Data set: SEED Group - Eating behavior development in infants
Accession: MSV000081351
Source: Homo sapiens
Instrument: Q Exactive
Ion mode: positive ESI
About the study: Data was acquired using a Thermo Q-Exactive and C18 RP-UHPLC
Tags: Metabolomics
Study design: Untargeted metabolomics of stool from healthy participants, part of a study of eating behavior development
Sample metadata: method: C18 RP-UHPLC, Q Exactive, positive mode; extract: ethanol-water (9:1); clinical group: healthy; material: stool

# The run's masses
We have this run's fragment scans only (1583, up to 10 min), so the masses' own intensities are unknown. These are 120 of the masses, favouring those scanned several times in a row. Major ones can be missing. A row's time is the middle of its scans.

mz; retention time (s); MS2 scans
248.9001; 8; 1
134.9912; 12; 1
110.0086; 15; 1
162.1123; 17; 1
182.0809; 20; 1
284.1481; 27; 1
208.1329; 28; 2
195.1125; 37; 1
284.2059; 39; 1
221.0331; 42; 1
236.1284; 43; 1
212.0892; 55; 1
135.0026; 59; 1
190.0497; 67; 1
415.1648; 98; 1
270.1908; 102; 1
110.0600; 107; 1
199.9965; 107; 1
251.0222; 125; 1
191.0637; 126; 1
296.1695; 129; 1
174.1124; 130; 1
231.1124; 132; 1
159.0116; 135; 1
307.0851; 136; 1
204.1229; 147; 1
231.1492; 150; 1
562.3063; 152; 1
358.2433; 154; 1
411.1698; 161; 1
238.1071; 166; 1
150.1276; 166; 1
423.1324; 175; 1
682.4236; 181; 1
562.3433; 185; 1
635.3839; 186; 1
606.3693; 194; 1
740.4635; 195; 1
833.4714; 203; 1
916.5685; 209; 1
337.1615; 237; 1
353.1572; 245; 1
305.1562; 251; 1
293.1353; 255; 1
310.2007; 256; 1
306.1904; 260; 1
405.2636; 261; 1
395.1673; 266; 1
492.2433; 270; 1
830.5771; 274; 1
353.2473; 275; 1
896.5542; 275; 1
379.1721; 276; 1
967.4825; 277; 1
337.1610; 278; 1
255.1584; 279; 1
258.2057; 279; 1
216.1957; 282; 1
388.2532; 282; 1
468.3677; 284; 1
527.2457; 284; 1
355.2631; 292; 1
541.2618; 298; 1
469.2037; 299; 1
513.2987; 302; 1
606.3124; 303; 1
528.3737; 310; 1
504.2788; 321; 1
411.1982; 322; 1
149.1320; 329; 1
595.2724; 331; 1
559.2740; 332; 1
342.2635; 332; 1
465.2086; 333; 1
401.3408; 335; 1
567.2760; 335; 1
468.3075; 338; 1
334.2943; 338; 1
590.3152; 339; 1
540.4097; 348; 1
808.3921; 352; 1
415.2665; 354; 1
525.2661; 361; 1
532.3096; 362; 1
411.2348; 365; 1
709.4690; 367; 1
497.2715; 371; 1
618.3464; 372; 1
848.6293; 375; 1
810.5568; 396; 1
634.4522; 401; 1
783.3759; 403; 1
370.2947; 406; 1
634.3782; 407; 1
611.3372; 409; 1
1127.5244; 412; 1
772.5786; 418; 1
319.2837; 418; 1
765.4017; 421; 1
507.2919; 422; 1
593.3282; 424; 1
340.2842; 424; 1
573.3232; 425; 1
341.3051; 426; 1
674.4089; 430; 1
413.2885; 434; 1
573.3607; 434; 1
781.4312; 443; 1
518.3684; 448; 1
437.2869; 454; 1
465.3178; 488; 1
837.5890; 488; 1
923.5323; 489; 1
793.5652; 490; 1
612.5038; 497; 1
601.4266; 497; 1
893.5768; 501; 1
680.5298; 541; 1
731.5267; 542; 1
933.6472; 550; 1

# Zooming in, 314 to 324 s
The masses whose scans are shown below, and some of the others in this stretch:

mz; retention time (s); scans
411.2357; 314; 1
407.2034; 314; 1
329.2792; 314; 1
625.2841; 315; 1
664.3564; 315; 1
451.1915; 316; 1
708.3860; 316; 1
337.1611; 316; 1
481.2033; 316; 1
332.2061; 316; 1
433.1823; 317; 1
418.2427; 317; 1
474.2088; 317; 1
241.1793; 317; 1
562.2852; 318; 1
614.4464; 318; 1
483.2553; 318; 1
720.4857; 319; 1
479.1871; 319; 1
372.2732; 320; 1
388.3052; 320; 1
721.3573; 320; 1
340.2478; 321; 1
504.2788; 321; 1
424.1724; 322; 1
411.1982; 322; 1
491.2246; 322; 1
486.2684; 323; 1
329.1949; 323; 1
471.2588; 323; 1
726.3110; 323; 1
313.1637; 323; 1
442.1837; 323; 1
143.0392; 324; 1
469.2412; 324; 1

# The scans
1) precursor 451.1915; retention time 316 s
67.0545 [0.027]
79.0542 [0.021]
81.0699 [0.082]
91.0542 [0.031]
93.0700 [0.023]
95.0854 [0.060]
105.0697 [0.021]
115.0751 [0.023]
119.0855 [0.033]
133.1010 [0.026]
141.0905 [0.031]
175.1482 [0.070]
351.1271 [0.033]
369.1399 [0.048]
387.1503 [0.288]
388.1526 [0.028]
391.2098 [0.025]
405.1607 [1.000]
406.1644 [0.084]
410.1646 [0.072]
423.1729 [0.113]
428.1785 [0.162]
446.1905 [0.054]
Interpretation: Low-mass fragments fit 95.0854 C7H11+, 81.0699 C6H9+. Formula: undetermined. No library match.

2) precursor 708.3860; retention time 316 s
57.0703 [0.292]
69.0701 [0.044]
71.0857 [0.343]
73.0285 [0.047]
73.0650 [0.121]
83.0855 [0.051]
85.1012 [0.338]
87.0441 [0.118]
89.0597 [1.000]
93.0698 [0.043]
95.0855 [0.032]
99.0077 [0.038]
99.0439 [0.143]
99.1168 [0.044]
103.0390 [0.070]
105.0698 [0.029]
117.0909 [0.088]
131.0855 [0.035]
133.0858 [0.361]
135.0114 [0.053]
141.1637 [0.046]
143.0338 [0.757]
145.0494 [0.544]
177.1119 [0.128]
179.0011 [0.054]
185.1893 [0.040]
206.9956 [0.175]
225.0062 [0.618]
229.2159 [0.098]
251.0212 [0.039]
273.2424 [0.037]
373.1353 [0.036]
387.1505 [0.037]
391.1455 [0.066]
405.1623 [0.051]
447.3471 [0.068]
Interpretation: Low-mass fragments fit 117.0909 C6H13O2+, 103.0390 C4H7O3+, 99.0439 C5H7O2+, 89.0597 C4H9O2+, 87.0441 C4H7O2+, 85.1012 C6H13+, 83.0855 C6H11+, 73.0650 C4H9O+, 71.0857 C5H11+, 57.0703 C4H9+. Formula: undetermined. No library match.

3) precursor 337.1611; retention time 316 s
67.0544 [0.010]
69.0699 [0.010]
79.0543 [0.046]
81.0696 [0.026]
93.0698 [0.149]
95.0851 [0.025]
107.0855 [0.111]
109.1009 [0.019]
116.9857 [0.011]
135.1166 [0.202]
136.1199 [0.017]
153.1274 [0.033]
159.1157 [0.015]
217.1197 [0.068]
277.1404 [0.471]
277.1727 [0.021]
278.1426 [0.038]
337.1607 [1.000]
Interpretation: Ion C16H26NaO6+, likely [M+Na]+ of C16H26O6; structure open.
Annotated peaks: m/z 79.0543 C6H7+; m/z 81.0696 C6H9+; m/z 93.0698 C7H9+; m/z 95.0851 C7H11+; m/z 107.0855 C8H11+; m/z 109.1009 C8H13+; m/z 135.1166 C10H15+; m/z 153.1274 C10H17O+ loss of C6H9NaO5; m/z 217.1197 C12H18NaO2+ loss of C4H8O4; m/z 277.1404 C14H22NaO4+ loss of C2H4O2; m/z 337.1607 C16H26NaO6+ (precursor)
Ranked candidates for C16H26O6 [M+Na]+: 0.24 CC(=O)OCC(C)C1CC(OC(C)=O)C(C)C1COC(C)=O; 0.11 CC(=O)OCC1(C)CCCC(OC(C)=O)C1(C)COC(C)=O; 0.08 CC(=O)OC1CC(C)(C(C)C)CC(OC(C)=O)C1OC(C)=O; 0.08 CC(=O)OCC(OC(C)=O)C(C)(C)C(C=C(C)C)OC(C)=O; 0.49 not listed

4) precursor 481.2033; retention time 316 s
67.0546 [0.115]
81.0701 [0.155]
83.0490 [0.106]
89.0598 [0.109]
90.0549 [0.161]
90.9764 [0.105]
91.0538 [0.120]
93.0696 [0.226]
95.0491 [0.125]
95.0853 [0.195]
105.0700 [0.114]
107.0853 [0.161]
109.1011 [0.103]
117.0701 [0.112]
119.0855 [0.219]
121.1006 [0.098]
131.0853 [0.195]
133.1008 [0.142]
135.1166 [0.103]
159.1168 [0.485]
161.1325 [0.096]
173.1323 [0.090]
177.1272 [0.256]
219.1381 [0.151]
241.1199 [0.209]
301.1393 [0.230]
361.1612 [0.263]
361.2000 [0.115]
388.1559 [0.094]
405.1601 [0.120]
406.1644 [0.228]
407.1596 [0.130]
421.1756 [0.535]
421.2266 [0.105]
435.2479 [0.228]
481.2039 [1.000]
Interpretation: Ion C22H34NaO10+, likely [M+Na]+ of C22H34O10; structure open.
Annotated peaks: m/z 67.0546 C5H7+; m/z 81.0701 C6H9+; m/z 83.0490 C5H7O+; m/z 89.0598 C4H9O2+; m/z 91.0538 C7H7+; m/z 93.0696 C7H9+; m/z 95.0491 C6H7O+; m/z 95.0853 C7H11+; m/z 105.0700 C8H9+; m/z 107.0853 C8H11+; m/z 109.1011 C8H13+; m/z 117.0701 C9H9+; m/z 119.0855 C9H11+; m/z 121.1006 C9H13+; m/z 131.0853 C10H11+; m/z 135.1166 C10H15+; m/z 159.1168 C12H15+; m/z 161.1325 C12H17+; m/z 173.1323 C13H17+; m/z 177.1272 C12H17O+; m/z 219.1381 C14H19O2+; m/z 241.1199 C14H18NaO2+; m/z 301.1393 C16H22NaO4+ loss of C6H12O6; m/z 361.1612 C18H26NaO6+ loss of C4H8O4; m/z 481.2039 C22H34NaO10+ (precursor)

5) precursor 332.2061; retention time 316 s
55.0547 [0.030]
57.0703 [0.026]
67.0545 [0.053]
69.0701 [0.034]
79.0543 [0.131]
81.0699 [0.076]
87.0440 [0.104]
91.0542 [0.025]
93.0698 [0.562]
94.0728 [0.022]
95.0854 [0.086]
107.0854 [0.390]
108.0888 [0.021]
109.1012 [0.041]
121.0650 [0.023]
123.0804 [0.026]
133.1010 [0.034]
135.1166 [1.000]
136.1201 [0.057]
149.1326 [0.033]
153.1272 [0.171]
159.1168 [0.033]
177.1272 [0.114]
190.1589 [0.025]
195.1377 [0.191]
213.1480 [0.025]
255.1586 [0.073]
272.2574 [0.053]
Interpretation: Elutes with scan 3, and the two masses fit one molecule, C16H26O6, as [M+Na]+ there and [M+NH4]+ here. That would make the ion C16H30NO6+.
Annotated peaks: m/z 67.0545 C5H7+; m/z 79.0543 C6H7+; m/z 81.0699 C6H9+; m/z 87.0440 C4H7O2+; m/z 93.0698 C7H9+; m/z 95.0854 C7H11+; m/z 107.0854 C8H11+; m/z 109.1012 C8H13+; m/z 135.1166 C10H15+ loss of C6H15NO6; m/z 153.1272 C10H17O+ loss of C6H13NO5; m/z 177.1272 C12H17O+; m/z 195.1377 C12H19O2+ loss of C4H11NO4; m/z 255.1586 C14H23O4+ loss of C2H7NO2

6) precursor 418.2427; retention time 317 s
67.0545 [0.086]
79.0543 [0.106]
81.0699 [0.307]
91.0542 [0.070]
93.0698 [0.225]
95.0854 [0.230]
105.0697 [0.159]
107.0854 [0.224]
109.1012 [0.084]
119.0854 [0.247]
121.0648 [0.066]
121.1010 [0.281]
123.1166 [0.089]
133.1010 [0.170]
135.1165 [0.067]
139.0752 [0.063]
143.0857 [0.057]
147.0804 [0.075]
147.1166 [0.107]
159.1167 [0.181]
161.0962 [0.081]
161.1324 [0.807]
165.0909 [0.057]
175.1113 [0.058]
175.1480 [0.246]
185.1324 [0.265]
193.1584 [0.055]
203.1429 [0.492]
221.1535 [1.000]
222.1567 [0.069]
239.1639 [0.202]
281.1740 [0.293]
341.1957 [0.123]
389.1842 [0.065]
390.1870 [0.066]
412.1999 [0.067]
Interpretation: Ion C20H36NO8+, likely [M+NH4]+ of C20H32O8; structure open.
Annotated peaks: m/z 67.0545 C5H7+; m/z 79.0543 C6H7+; m/z 81.0699 C6H9+; m/z 91.0542 C7H7+; m/z 93.0698 C7H9+; m/z 95.0854 C7H11+; m/z 105.0697 C8H9+; m/z 107.0854 C8H11+; m/z 109.1012 C8H13+; m/z 119.0854 C9H11+; m/z 121.0648 C8H9O+; m/z 121.1010 C9H13+; m/z 123.1166 C9H15+; m/z 135.1165 C10H15+; m/z 139.0752 C8H11O2+; m/z 143.0857 C11H11+; m/z 147.0804 C10H11O+; m/z 147.1166 C11H15+; m/z 159.1167 C12H15+; m/z 161.0962 C11H13O+; m/z 161.1324 C12H17+; m/z 165.0909 C10H13O2+; m/z 175.1113 C12H15O+; m/z 175.1480 C13H19+; m/z 185.1324 C14H17+; m/z 193.1584 C13H21O+; m/z 203.1429 C14H19O+; m/z 221.1535 C14H21O2+ loss of C6H15NO6; m/z 239.1639 C14H23O3+ loss of C6H13NO5; m/z 281.1740 C16H25O4+ loss of C4H11NO4; m/z 341.1957 C18H29O6+ loss of C2H7NO2

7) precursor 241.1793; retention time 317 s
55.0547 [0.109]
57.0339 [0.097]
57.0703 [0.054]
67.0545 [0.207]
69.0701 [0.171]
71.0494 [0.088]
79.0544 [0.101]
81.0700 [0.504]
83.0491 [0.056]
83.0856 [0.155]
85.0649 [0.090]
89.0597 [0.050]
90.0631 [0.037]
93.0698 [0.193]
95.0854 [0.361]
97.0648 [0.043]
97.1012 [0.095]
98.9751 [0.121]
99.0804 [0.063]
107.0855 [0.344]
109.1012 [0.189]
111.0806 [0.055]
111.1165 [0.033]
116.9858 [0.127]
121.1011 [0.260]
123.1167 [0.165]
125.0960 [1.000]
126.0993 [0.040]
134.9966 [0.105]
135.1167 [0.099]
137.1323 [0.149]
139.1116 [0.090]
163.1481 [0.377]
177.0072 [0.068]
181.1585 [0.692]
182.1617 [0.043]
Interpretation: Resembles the [M+H-H2O]+ spectrum of 12-Hydroxy lauric acid (O=C(O)CCCCCCCCCCCO, m/z 199.1693); the precursor differs by +C2H2O. That gives C14H25O3+. Likely change: an acetyl group added. The scaffold is a hypothesis.
Annotated peaks: m/z 55.0547 C4H7+ loss of C10H18O3; m/z 57.0339 C3H5O+ loss of C11H20O2; m/z 57.0703 C4H9+ loss of C10H16O3; m/z 67.0545 C5H7+ loss of C9H18O3; m/z 69.0701 C5H9+ loss of C9H16O3; m/z 71.0494 C4H7O+ loss of C10H18O2; m/z 79.0544 C6H7+ loss of C8H18O3; m/z 81.0700 C6H9+ loss of C8H16O3; m/z 83.0491 C5H7O+ loss of C9H18O2; m/z 83.0856 C6H11+ loss of C8H14O3; m/z 85.0649 C5H9O+ loss of C9H16O2; m/z 93.0698 C7H9+ loss of C7H16O3; m/z 95.0854 C7H11+ loss of C7H14O3; m/z 97.0648 C6H9O+ loss of C8H16O2; m/z 97.1012 C7H13+ loss of C7H12O3; m/z 99.0804 C6H11O+ loss of C8H14O2; m/z 107.0855 C8H11+ loss of C6H14O3; m/z 109.1012 C8H13+ loss of C6H12O3; m/z 111.0806 C7H11O+ loss of C7H14O2; m/z 111.1165 C8H15+ loss of C6H10O3; m/z 121.1011 C9H13+ loss of C5H12O3; m/z 123.1167 C9H15+ loss of C5H10O3; m/z 125.0960 C8H13O+ loss of C6H12O2; m/z 135.1167 C10H15+ loss of C4H10O3; m/z 137.1323 C10H17+ loss of C4H8O3; m/z 139.1116 C9H15O+ loss of C5H10O2; m/z 163.1481 C12H19+ loss of C2H6O3; m/z 181.1585 C12H21O+ loss of C2H4O2

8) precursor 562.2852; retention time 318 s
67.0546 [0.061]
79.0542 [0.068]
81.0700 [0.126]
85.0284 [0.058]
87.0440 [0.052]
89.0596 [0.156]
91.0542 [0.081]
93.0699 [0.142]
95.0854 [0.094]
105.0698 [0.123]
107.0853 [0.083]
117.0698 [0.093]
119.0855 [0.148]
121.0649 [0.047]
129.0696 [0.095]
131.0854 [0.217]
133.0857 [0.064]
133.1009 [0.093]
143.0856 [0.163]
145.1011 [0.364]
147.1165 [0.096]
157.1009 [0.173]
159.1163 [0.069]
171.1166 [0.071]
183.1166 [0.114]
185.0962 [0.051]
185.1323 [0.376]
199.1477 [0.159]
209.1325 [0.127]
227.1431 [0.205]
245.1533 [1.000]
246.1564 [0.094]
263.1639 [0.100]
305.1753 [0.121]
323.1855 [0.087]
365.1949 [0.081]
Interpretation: Ion C26H44NO12+, likely [M+NH4]+ of C26H40O12; structure open.
Annotated peaks: m/z 67.0546 C5H7+; m/z 79.0542 C6H7+; m/z 81.0700 C6H9+; m/z 85.0284 C4H5O2+; m/z 87.0440 C4H7O2+; m/z 89.0596 C4H9O2+; m/z 91.0542 C7H7+; m/z 93.0699 C7H9+; m/z 95.0854 C7H11+; m/z 105.0698 C8H9+; m/z 107.0853 C8H11+; m/z 117.0698 C9H9+; m/z 119.0855 C9H11+; m/z 121.0649 C8H9O+; m/z 129.0696 C10H9+; m/z 131.0854 C10H11+; m/z 143.0856 C11H11+; m/z 145.1011 C11H13+; m/z 147.1165 C11H15+; m/z 157.1009 C12H13+; m/z 159.1163 C12H15+; m/z 171.1166 C13H15+; m/z 183.1166 C14H15+; m/z 185.0962 C13H13O+; m/z 185.1323 C14H17+; m/z 199.1477 C15H19+; m/z 209.1325 C16H17+; m/z 227.1431 C16H19O+; m/z 245.1533 C16H21O2+; m/z 263.1639 C16H23O3+; m/z 305.1753 C18H25O4+; m/z 323.1855 C18H27O5+; m/z 365.1949 C20H29O6+ loss of C6H15NO6

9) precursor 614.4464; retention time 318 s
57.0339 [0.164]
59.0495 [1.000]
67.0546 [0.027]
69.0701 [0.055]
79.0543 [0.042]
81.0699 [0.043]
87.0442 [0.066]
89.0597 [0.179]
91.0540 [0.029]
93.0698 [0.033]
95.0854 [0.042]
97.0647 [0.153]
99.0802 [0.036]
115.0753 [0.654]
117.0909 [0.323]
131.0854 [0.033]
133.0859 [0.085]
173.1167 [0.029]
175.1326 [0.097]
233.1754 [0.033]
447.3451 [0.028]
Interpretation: Ion C30H64NO11+, likely [M+NH4]+ of C30H60O11; structure open. Class: Organooxygen compounds.
Annotated peaks: m/z 57.0339 C3H5O+; m/z 59.0495 C3H7O+; m/z 69.0701 C5H9+; m/z 79.0543 C6H7+; m/z 81.0699 C6H9+; m/z 87.0442 C4H7O2+; m/z 89.0597 C4H9O2+; m/z 95.0854 C7H11+; m/z 97.0647 C6H9O+; m/z 115.0753 C6H11O2+; m/z 117.0909 C6H13O2+; m/z 175.1326 C9H19O3+
Ranked candidates for C30H60O11 [M+NH4]+: 0.16 CC(O)COC(C)COC(C)COC(C)COC(C)COC(C)COC(C)COC(C)COC(C)COCC1CO1 (in silico); 0.06 CC(CO)OCC(C)OCC(C)OCC(C)OCC(C)OCC(C)OCC(C)OCC(C)OCC(C)OCC1CO1 (in silico); 0.78 not listed

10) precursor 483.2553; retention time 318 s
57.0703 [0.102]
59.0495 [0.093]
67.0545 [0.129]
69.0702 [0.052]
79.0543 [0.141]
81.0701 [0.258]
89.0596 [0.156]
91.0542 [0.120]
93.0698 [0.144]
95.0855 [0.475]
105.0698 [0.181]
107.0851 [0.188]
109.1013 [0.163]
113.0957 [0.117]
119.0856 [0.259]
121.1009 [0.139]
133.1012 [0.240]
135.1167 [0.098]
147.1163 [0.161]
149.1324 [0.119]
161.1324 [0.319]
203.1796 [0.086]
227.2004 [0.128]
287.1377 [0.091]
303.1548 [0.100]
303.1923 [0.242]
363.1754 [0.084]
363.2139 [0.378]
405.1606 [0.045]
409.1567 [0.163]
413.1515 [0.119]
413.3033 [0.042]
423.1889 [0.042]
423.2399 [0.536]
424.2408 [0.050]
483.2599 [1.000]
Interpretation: Neutral losses: C6H12O6 to 303.1923. Low-mass fragments fit 161.1324 C12H17+, 149.1324 C11H17+, 147.1163 C11H15+, 135.1167 C10H15+, 121.1009 C9H13+, 119.0856 C9H11+, 109.1013 C8H13+, 107.0851 C8H11+, 105.0698 C8H9+, 95.0855 C7H11+, 93.0698 C7H9+, 91.0542 C7H7+, 89.0596 C4H9O2+, 81.0701 C6H9+, 79.0543 C6H7+, 69.0702 C5H9+, 67.0545 C5H7+, 59.0495 C3H7O+, 57.0703 C4H9+. Formula: undetermined. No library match.

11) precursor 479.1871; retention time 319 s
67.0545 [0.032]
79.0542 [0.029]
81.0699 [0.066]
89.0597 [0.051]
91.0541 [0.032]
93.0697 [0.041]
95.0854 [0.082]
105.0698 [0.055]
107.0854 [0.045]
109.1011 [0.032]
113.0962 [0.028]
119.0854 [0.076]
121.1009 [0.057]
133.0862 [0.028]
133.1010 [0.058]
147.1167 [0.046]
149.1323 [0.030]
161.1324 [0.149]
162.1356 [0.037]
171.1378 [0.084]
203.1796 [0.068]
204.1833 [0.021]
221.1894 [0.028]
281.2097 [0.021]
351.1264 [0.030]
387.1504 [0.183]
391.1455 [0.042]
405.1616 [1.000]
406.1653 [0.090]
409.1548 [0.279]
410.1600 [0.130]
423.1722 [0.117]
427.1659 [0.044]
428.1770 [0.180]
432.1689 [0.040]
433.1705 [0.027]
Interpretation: Low-mass fragments fit 161.1324 C12H17+, 121.1009 C9H13+, 119.0854 C9H11+, 105.0698 C8H9+, 95.0854 C7H11+, 89.0597 C4H9O2+, 81.0699 C6H9+. Formula: undetermined. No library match.

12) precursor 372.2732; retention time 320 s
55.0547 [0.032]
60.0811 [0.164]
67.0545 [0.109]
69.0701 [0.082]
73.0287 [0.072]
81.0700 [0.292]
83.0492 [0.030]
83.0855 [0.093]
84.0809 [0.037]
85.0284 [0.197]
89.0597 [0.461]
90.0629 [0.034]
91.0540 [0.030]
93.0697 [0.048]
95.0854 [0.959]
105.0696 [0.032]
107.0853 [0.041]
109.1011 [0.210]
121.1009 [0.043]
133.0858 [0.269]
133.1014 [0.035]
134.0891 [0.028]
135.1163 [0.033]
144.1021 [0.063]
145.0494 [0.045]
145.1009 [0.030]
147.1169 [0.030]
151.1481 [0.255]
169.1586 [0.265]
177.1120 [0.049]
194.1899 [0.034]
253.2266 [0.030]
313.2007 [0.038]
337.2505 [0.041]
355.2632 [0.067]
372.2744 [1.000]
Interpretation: Composition C20H38NO5+; not identified further.
Annotated peaks: m/z 60.0811 C3H10N+; m/z 67.0545 C5H7+; m/z 69.0701 C5H9+; m/z 73.0287 C3H5O2+; m/z 81.0700 C6H9+; m/z 83.0855 C6H11+; m/z 85.0284 C4H5O2+; m/z 93.0697 C7H9+; m/z 95.0854 C7H11+; m/z 107.0853 C8H11+; m/z 109.1011 C8H13+; m/z 121.1009 C9H13+; m/z 144.1021 C7H14NO2+; m/z 145.0494 C6H9O4+; m/z 151.1481 C11H19+; m/z 169.1586 C11H21O+; m/z 372.2744 C20H38NO5+ (precursor)

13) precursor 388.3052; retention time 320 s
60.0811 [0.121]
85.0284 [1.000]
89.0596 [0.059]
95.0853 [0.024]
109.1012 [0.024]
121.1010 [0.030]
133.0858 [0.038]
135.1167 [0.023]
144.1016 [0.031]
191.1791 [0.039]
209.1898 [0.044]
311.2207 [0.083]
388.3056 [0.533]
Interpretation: Lipid: CAR 14:0;O (C21H41NO5, [M+H]+).
Annotated peaks: m/z 60.0811 C3H10N+; m/z 85.0284 C4H5O2+; m/z 209.1898 C14H25O+ loss of C7H17NO4; m/z 311.2207 C18H31O4+; m/z 388.3056 C21H42NO5+ (precursor)

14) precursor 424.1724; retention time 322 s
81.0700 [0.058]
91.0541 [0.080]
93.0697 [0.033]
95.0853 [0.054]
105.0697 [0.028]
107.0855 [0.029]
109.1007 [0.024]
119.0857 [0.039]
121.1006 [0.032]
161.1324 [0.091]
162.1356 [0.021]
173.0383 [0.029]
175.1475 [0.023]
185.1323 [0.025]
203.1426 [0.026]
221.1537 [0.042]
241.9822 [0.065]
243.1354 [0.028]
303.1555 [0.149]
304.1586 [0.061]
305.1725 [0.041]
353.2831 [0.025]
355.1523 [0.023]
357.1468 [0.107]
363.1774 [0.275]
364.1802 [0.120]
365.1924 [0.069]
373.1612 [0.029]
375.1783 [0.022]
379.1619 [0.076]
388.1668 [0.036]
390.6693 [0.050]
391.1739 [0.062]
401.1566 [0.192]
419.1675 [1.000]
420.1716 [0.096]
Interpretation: Low-mass fragments fit 161.1324 C12H17+, 95.0853 C7H11+, 91.0541 C7H7+, 81.0700 C6H9+. Formula: undetermined. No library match.

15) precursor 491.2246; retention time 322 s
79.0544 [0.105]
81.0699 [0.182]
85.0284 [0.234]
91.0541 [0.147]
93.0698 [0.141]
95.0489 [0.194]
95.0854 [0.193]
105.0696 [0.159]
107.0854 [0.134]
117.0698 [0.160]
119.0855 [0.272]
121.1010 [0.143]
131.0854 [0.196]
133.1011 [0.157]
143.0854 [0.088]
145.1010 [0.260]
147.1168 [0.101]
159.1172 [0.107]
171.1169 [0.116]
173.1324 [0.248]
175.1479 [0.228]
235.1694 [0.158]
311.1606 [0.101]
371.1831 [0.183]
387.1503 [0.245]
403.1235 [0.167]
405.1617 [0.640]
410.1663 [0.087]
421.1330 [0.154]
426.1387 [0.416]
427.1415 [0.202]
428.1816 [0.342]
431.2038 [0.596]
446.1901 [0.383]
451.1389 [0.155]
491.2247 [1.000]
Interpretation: Ion C24H36NaO9+, likely [M+Na]+ of C24H36O9; structure open.
Annotated peaks: m/z 79.0544 C6H7+; m/z 81.0699 C6H9+; m/z 85.0284 C4H5O2+; m/z 91.0541 C7H7+; m/z 93.0698 C7H9+; m/z 95.0489 C6H7O+; m/z 95.0854 C7H11+; m/z 105.0696 C8H9+; m/z 107.0854 C8H11+; m/z 117.0698 C9H9+; m/z 119.0855 C9H11+; m/z 121.1010 C9H13+; m/z 131.0854 C10H11+; m/z 143.0854 C11H11+; m/z 145.1010 C11H13+; m/z 147.1168 C11H15+; m/z 159.1172 C12H15+; m/z 171.1169 C13H15+; m/z 173.1324 C13H17+; m/z 175.1479 C13H19+; m/z 235.1694 C15H23O2+; m/z 311.1606 C18H24NaO3+ loss of C6H12O6; m/z 371.1831 C20H28NaO5+ loss of C4H8O4; m/z 431.2038 C22H32NaO7+ loss of C2H4O2; m/z 446.1901 C22H31NaO8+•; m/z 491.2247 C24H36NaO9+ (precursor)

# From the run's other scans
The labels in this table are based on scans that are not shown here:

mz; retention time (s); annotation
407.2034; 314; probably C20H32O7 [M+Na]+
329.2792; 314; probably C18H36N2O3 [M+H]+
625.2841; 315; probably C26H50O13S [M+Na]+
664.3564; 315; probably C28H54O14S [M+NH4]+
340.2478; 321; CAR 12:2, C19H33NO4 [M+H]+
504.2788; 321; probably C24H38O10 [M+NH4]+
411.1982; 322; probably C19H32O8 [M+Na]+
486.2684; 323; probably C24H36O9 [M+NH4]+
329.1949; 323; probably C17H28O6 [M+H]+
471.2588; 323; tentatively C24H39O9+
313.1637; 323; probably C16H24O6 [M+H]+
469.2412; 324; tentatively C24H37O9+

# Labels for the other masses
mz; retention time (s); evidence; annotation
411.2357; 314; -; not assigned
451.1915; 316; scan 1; not assigned
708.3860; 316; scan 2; not assigned
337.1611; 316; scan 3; probably C16H26O6 [M+Na]+
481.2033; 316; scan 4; probably C22H34O10 [M+Na]+
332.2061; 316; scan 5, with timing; probably [M+NH4]+ of the molecule that gives 337.1611 (C16H26O6)
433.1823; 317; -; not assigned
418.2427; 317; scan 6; probably C20H32O8 [M+NH4]+
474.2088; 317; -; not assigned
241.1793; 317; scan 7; C14H25O3+
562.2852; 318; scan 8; probably C26H40O12 [M+NH4]+
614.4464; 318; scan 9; probably C30H60O11 [M+NH4]+
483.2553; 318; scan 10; not assigned
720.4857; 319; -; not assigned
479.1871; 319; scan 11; not assigned
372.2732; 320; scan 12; C20H38NO5+
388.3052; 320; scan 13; CAR 14:0;O, C21H41NO5 [M+H]+
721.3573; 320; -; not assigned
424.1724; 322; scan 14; not assigned
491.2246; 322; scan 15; probably C24H36O9 [M+Na]+
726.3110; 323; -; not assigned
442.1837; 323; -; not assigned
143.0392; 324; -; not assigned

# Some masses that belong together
- At 316 s, 2 masses probably come from one molecule, C16H26O6: 337.1611 [M+Na]+ and 332.2061 [M+NH4]+.